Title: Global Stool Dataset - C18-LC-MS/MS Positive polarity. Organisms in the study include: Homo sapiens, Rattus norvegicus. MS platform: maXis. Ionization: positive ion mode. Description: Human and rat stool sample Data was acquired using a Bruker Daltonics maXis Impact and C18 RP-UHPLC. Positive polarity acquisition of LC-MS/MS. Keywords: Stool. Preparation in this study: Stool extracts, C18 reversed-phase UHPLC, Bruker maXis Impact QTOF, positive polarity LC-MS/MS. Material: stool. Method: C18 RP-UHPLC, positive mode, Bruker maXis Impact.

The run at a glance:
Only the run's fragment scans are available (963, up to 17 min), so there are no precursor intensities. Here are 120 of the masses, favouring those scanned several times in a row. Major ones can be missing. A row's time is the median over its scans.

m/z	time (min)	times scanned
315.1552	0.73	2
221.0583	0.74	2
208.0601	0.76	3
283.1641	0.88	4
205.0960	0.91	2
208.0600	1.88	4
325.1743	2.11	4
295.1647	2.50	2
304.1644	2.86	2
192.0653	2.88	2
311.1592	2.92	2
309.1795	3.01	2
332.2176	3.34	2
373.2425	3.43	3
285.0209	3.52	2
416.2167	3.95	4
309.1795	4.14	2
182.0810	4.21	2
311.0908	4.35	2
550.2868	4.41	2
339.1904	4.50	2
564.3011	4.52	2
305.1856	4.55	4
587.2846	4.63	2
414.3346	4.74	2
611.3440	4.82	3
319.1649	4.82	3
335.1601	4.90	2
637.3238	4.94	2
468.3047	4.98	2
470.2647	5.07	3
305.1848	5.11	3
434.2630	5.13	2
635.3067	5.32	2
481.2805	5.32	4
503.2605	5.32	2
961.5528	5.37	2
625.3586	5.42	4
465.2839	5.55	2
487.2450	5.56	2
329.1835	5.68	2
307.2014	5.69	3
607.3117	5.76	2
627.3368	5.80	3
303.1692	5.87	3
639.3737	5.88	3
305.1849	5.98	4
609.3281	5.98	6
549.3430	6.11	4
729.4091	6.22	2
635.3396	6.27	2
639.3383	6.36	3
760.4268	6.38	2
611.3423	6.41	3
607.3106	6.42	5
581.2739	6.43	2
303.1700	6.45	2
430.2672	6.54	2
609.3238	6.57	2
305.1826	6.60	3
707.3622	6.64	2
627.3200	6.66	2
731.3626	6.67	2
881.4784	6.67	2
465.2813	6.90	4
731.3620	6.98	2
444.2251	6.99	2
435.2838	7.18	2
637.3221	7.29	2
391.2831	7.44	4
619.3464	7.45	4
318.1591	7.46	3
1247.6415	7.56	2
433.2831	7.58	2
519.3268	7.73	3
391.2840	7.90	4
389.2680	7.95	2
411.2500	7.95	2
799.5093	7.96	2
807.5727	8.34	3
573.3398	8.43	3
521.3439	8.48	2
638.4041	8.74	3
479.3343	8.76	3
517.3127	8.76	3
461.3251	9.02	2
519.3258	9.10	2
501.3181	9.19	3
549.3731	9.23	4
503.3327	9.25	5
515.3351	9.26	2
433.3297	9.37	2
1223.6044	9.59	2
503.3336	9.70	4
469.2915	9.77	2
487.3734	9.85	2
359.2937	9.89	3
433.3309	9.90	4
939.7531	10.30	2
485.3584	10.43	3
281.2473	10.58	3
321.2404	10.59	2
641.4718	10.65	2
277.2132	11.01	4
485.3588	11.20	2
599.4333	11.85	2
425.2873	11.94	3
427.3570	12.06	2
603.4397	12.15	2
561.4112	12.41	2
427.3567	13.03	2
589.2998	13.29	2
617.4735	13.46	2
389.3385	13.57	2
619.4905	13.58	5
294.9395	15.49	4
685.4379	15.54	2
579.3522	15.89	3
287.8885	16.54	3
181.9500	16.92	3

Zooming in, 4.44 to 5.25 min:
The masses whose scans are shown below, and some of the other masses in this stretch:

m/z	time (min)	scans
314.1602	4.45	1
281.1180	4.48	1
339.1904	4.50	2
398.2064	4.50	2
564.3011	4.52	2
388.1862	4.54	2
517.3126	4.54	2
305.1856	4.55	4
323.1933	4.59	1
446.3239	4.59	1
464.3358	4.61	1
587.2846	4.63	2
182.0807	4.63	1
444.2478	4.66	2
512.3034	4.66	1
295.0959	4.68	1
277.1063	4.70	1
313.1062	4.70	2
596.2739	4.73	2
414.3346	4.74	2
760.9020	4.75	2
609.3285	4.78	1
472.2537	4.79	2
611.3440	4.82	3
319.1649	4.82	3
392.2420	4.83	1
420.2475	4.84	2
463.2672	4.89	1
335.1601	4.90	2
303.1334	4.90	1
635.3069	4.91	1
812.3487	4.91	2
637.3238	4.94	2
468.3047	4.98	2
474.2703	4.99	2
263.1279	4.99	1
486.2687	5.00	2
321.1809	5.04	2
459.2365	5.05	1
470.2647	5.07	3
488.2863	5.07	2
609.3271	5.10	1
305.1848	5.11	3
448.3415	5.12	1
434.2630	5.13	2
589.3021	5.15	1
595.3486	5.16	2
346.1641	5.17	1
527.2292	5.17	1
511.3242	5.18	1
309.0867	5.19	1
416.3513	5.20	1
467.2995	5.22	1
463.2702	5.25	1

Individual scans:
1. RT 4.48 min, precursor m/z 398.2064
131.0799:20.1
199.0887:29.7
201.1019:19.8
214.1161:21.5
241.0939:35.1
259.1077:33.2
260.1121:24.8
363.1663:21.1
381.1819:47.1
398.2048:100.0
Ion formula probably C22H28N3O4+.

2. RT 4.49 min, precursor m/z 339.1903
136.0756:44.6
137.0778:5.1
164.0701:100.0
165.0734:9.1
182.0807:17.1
Ion formula probably C17H27N2O5+. This ion alone may not settle the call.
Fragment ions:
- 136.0756 = C8H10NO+
- 164.0701 = C9H10NO2+
- 182.0807 = C9H12NO3+

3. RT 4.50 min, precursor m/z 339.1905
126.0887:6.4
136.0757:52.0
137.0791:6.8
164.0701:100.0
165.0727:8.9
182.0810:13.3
Ion formula probably C17H27N2O5+. This ion alone may not settle the call.
Fragment ions:
- 136.0757 = C8H10NO+
- 164.0701 = C9H10NO2+
- 182.0810 = C9H12NO3+

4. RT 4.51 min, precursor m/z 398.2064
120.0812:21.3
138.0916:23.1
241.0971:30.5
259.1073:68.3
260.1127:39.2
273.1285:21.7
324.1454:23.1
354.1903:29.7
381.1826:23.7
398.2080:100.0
C22H28N3O4+; most likely C22H27N3O4 as [M+H]+. No structure assigned.

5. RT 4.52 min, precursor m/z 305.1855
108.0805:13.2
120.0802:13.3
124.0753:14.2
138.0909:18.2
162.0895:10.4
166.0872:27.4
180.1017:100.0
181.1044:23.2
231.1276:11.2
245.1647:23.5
Ion formula probably C17H25N2O3+. This scan alone may not settle the call.
Fragment ions:
- 108.0805 = C7H10N+
- 120.0802 = C8H10N+
- 124.0753 = C7H10NO+
- 138.0909 = C8H12NO+
- 245.1647 = C15H21N2O+ loss of C2H4O2

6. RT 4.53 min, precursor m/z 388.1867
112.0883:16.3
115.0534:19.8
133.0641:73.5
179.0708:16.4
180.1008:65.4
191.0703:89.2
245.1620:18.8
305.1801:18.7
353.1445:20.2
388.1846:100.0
C20H26N3O5+; most likely C20H25N3O5 as [M+H]+. No structure assigned. This scan alone may not settle the call.
Fragment ions:
- 115.0534 = C9H7+
- 133.0641 = C9H9O+
- 191.0703 = C11H11O3+
- 388.1846 = precursor

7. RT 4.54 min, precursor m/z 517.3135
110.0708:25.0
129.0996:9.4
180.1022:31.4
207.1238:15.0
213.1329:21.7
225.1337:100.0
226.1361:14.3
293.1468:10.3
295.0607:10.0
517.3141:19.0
By mass alone: 110.0708 C5H8N3+. Possible markers: 110.0708 (histidine immonium). No confident formula. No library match.

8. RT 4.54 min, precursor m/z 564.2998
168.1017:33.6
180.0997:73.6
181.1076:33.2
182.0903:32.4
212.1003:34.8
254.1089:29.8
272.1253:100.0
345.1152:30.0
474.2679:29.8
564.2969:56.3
By mass alone: 168.1017 C9H14NO2+. No confident formula. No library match.

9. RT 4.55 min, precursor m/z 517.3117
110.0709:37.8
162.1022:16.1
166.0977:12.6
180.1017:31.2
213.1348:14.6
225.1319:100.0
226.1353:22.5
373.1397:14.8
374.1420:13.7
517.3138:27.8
By mass alone: 162.1022 C9H12N3+, 110.0709 C5H8N3+. Possible markers: 110.0709 (histidine immonium). No confident formula. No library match.

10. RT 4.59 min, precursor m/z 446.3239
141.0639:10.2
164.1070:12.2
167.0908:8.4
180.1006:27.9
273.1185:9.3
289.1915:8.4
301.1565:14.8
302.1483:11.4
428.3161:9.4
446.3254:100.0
Ion formula probably C27H44NO4+. This ion alone may not settle the call.

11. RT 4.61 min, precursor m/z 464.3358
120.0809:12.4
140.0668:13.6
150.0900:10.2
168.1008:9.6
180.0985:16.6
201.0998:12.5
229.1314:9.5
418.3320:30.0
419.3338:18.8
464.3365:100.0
Ion formula probably C27H46NO5+.

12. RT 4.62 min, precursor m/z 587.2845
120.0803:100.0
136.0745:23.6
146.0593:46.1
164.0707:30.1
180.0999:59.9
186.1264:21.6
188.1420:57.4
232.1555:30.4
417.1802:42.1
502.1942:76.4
C33H39N4O6+; most likely C33H38N4O6 as [M+H]+. No structure assigned. Class: Carboxylic acids and derivatives. This scan alone may not settle the call.
Fragment ions:
- 120.0803 = C8H10N+
- 136.0745 = C8H10NO+
- 146.0593 = C9H8NO+
- 164.0707 = C9H10NO2+
- 186.1264 = C13H16N+
- 188.1420 = C13H18N+
- 232.1555 = C14H20N2O+•
- 417.1802 = C25H25N2O4+
- 502.1942 = C28H28N3O6+ loss of C5H11N

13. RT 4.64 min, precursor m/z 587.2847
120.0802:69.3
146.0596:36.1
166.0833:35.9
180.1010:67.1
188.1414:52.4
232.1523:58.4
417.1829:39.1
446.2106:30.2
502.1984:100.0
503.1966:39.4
C33H39N4O6+; most likely C33H38N4O6 as [M+H]+. No structure assigned. Class: Carboxylic acids and derivatives. This scan alone may not settle the call.
Fragment ions:
- 120.0802 = C8H10N+
- 146.0596 = C9H8NO+
- 417.1829 = C30H25O2+
- 446.2106 = C31H28NO2+

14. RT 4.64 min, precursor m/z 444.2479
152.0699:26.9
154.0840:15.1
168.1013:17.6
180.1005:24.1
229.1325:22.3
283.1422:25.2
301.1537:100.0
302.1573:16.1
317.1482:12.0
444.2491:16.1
C24H34N3O5+; most likely C24H33N3O5 as [M+H]+. No structure assigned.
Fragment ions:
- 152.0699 = C8H10NO2+
- 168.1013 = C9H14NO2+
- 229.1325 = C14H17N2O+
- 283.1422 = C17H19N2O2+
- 301.1537 = C17H21N2O3+
- 317.1482 = C17H21N2O4+
- 444.2491 = precursor

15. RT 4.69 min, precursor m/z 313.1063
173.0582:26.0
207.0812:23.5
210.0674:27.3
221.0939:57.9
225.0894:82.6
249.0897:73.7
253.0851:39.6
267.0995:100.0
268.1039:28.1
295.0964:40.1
C18H17O5+; most likely C18H16O5 as [M+H]+. No structure assigned.
Fragment ions:
- 173.0582 = C11H9O2+
- 210.0674 = C14H10O2+•
- 225.0894 = C15H13O2+ loss of C3H4O3
- 249.0897 = C17H13O2+ loss of CH2O2 + H2O
- 253.0851 = C16H13O3+ loss of C2H4O2
- 295.0964 = C18H15O4+ loss of H2O

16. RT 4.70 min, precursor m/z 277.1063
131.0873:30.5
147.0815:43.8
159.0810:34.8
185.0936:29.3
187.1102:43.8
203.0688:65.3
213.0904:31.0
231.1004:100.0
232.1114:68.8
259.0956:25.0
Ion formula C15H17O5+; adduct and structure open.

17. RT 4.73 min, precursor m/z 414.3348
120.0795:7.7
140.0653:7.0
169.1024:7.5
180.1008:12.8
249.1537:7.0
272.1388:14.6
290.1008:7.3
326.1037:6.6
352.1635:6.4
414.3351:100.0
Ion formula probably C27H44NO2+.

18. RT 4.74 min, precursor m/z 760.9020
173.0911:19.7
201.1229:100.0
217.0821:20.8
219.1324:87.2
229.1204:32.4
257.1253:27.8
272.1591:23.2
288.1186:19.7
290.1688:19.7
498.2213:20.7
By mass alone: 173.0911 C7H13N2O3+. No confident formula. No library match.

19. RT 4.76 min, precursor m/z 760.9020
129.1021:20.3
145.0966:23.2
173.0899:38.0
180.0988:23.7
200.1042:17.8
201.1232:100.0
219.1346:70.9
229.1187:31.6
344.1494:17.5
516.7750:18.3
By mass alone: 145.0966 C6H13N2O2+, 129.1021 C6H13N2O+. No confident formula. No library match.

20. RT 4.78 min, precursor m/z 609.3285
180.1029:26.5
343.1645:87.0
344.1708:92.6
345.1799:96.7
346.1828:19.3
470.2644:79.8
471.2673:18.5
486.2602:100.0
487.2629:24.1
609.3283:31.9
Ion formula probably C33H45N4O7+.
Fragment ions:
- 343.1645 = C19H23N2O4+
- 344.1708 = C19H24N2O4+•
- 345.1799 = C19H25N2O4+
- 609.3283 = precursor

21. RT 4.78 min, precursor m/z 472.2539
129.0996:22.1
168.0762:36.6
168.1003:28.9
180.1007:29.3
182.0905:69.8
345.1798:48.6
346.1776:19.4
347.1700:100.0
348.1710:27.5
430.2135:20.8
By mass alone: 168.0762 C7H10N3O2+. No confident formula. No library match.

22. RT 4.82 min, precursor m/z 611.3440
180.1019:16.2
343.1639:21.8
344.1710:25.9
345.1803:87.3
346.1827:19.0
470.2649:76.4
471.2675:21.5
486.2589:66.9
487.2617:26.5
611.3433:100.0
Ion formula probably C33H47N4O7+.
Fragment ions:
- 343.1639 = C19H23N2O4+
- 344.1710 = C19H24N2O4+•
- 345.1803 = C19H25N2O4+
- 486.2589 = C26H36N3O6+
- 611.3433 = precursor

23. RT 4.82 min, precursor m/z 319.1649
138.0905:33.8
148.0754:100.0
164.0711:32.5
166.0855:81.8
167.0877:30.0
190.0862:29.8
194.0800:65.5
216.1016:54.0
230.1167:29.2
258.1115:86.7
C17H23N2O4+; most likely C17H22N2O4 as [M+H]+. No structure assigned. This scan alone may not settle the call.
Fragment ions:
- 138.0905 = C8H12NO+
- 148.0754 = C9H10NO+
- 166.0855 = C9H12NO2+
- 190.0862 = C11H12NO2+
- 194.0800 = C10H12NO3+
- 216.1016 = C13H14NO2+
- 230.1167 = C14H16NO2+ loss of C3H7NO2
- 258.1115 = C15H16NO3+ loss of C2H7NO
Possible structures for C17H22N2O4 [M+H]+ (probability):
- 11% CCc1c(Cc2[nH]c(C(=O)O)c(C)c2CC)[nH]c(C(=O)O)c1C
- 89% none of these

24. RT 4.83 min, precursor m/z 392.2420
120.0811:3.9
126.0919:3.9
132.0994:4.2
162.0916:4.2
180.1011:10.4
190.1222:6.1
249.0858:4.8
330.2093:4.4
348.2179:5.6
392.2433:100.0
Ion formula probably C22H34NO5+.

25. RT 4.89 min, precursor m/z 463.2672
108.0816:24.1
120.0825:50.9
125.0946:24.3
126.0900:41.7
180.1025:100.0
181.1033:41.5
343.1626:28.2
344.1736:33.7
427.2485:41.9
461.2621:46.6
No confident formula. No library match.

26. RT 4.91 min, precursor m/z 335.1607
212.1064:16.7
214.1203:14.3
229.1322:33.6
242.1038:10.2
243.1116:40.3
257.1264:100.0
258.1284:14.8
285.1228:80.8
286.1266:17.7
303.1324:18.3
C17H23N2O5+; most likely C17H22N2O5 as [M+H]+. No structure assigned.
Fragment ions:
- 212.1064 = C14H14NO+
- 229.1322 = C14H17N2O+
- 242.1038 = C14H14N2O2+•
- 243.1116 = C14H15N2O2+ loss of C3H8O3
- 285.1228 = C16H17N2O3+
- 303.1324 = C16H19N2O4+ loss of CH4O

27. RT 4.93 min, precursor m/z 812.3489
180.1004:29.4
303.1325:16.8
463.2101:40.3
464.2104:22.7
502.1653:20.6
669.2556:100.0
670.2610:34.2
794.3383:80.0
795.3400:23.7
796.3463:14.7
Neutral losses: H2O to 794.3383. No confident formula. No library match.

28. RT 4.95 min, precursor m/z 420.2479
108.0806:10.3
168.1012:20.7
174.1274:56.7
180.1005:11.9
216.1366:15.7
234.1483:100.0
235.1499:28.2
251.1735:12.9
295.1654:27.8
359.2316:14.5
Ion formula probably C22H34N3O5+.
Fragment ions:
- 108.0806 = C7H10N+
- 168.1012 = C9H14NO2+
- 174.1274 = C12H16N+
- 216.1366 = C14H18NO+
- 234.1483 = C14H20NO2+
- 251.1735 = C14H23N2O2+
- 359.2316 = C21H31N2O3+ loss of CH3NO2

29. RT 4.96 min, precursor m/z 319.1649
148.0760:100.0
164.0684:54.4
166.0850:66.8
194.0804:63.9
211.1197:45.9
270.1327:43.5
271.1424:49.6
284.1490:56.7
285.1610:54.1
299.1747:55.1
Ion formula probably C17H23N2O4+. This scan alone may not settle the call.

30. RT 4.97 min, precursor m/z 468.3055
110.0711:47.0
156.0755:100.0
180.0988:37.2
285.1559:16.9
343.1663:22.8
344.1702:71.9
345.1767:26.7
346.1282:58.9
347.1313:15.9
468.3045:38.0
Ion formula probably C24H42N3O6+.

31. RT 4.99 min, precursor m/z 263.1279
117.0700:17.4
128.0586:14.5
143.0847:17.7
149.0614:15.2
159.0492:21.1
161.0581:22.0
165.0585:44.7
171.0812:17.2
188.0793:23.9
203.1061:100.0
Neutral losses: C2H4O2 to 203.1061, C6H10O4 to 117.0700. By mass alone: 143.0847 C11H11+. No confident formula. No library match.

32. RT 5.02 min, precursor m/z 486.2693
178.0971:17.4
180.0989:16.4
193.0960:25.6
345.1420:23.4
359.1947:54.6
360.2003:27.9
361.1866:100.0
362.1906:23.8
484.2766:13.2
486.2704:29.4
No confident formula. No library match.

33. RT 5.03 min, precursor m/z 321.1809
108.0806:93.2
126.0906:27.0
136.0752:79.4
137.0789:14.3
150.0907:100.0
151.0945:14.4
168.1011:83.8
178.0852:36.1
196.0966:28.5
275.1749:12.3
C17H25N2O4+; most likely C17H24N2O4 as [M+H]+. No structure assigned.
Fragment ions:
- 108.0806 = C7H10N+
- 126.0906 = C7H12NO+
- 136.0752 = C8H10NO+
- 150.0907 = C9H12NO+
- 168.1011 = C9H14NO2+
- 178.0852 = C10H12NO2+
- 196.0966 = C10H14NO3+
- 275.1749 = C16H23N2O2+ loss of CH2O2

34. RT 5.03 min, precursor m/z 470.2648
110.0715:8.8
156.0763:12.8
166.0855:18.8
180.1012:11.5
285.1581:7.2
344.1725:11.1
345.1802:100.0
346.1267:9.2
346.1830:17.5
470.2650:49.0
By mass alone: 156.0763 C6H10N3O2+. No confident formula. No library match.

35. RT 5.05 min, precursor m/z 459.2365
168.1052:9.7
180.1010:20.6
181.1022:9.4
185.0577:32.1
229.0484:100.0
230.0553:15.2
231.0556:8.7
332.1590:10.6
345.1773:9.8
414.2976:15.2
No confident formula. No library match.

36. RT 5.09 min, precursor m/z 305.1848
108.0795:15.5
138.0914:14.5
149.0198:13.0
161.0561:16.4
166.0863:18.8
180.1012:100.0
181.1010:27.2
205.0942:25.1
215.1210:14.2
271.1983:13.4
Ion formula probably C17H25N2O3+.

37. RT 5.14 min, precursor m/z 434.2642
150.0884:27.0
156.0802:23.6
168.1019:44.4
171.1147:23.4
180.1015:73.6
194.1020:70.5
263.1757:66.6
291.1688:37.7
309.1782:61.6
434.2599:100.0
By mass alone: 168.1019 C9H14NO2+, 156.0802 C11H10N+. No confident formula. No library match.

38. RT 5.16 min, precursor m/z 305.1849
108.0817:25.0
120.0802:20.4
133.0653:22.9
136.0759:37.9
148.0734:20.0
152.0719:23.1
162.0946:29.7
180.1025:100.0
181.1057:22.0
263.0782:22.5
Ion formula probably C17H25N2O3+.

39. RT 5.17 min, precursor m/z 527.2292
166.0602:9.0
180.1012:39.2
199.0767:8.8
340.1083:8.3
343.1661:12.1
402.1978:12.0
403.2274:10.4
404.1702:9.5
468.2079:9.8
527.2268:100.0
No confident formula. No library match.

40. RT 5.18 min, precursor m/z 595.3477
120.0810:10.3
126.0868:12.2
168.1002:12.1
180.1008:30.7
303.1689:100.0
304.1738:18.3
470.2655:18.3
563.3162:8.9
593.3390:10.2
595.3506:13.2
Ion formula probably C33H47N4O6+. Class: Tetrapyrroles and derivatives.
Fragment ions:
- 120.0810 = C8H10N+
- 168.1002 = C7H12N4O+•
- 303.1689 = C17H23N2O3+
- 470.2655 = C28H38O6+•
- 595.3506 = precursor

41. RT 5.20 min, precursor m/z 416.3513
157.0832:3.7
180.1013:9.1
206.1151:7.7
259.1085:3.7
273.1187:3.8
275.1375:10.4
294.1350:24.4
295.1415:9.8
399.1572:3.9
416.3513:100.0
Ion formula probably C27H46NO2+.

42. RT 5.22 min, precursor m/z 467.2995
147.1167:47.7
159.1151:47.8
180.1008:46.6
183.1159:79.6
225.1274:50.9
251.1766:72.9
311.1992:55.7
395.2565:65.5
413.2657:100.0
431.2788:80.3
Ion formula probably C26H43O7+.
Fragment ions:
- 147.1167 = C11H15+
- 183.1159 = C14H15+
- 225.1274 = C16H17O+
- 395.2565 = C26H35O3+
- 413.2657 = C26H37O4+ loss of 3 H2O
- 431.2788 = C26H39O5+ loss of 2 H2O

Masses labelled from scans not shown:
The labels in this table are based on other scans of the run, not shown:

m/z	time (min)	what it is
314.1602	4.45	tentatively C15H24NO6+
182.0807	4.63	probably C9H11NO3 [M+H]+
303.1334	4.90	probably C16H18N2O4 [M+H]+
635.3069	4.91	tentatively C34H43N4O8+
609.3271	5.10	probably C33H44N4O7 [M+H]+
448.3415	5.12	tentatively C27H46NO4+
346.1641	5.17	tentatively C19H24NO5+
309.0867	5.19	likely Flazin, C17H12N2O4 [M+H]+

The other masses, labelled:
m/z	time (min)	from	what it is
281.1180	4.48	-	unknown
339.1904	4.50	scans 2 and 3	tentatively C17H27N2O5+
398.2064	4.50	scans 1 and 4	probably C22H27N3O4 [M+H]+
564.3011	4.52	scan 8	unknown
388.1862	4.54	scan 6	probably C20H25N3O5 [M+H]+
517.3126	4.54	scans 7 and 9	unknown
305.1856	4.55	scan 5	tentatively C17H25N2O3+
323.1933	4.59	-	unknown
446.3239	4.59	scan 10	tentatively C27H44NO4+
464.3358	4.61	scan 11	tentatively C27H46NO5+
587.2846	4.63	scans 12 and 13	probably C33H38N4O6 [M+H]+
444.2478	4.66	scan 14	probably C24H33N3O5 [M+H]+
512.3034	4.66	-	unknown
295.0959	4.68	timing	probably [M+H-H2O]+ of the molecule that gives 313.1062 (C18H16O5)
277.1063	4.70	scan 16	probably C15H17O5+
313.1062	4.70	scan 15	probably C18H16O5 [M+H]+
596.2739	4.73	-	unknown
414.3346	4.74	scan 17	tentatively C27H44NO2+
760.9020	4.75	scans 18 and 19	unknown
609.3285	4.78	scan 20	tentatively C33H45N4O7+
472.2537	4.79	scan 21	unknown
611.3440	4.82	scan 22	tentatively C33H47N4O7+
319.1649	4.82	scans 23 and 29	probably C17H22N2O4 [M+H]+
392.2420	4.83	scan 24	tentatively C22H34NO5+
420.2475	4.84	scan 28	tentatively C22H34N3O5+
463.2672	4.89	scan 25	unknown
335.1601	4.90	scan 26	probably C17H22N2O5 [M+H]+
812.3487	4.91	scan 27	unknown
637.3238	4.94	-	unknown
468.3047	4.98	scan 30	tentatively C24H42N3O6+
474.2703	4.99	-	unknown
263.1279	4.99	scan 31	unknown
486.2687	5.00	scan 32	unknown
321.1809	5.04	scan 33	probably C17H24N2O4 [M+H]+
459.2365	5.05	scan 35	unknown
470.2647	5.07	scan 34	unknown
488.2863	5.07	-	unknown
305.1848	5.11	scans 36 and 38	tentatively C17H25N2O3+
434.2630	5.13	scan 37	unknown
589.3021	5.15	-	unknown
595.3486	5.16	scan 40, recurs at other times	tentatively C33H47N4O6+ (perhaps background, or a peak's tail)
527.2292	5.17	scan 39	unknown
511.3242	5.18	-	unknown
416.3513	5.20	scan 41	tentatively C27H46NO2+
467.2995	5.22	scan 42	tentatively C26H43O7+
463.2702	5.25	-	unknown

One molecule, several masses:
- At 4.70 min, 2 masses probably come from one molecule, C18H16O5: 313.1062 [M+H]+ and 295.0959 [M+H-H2O]+.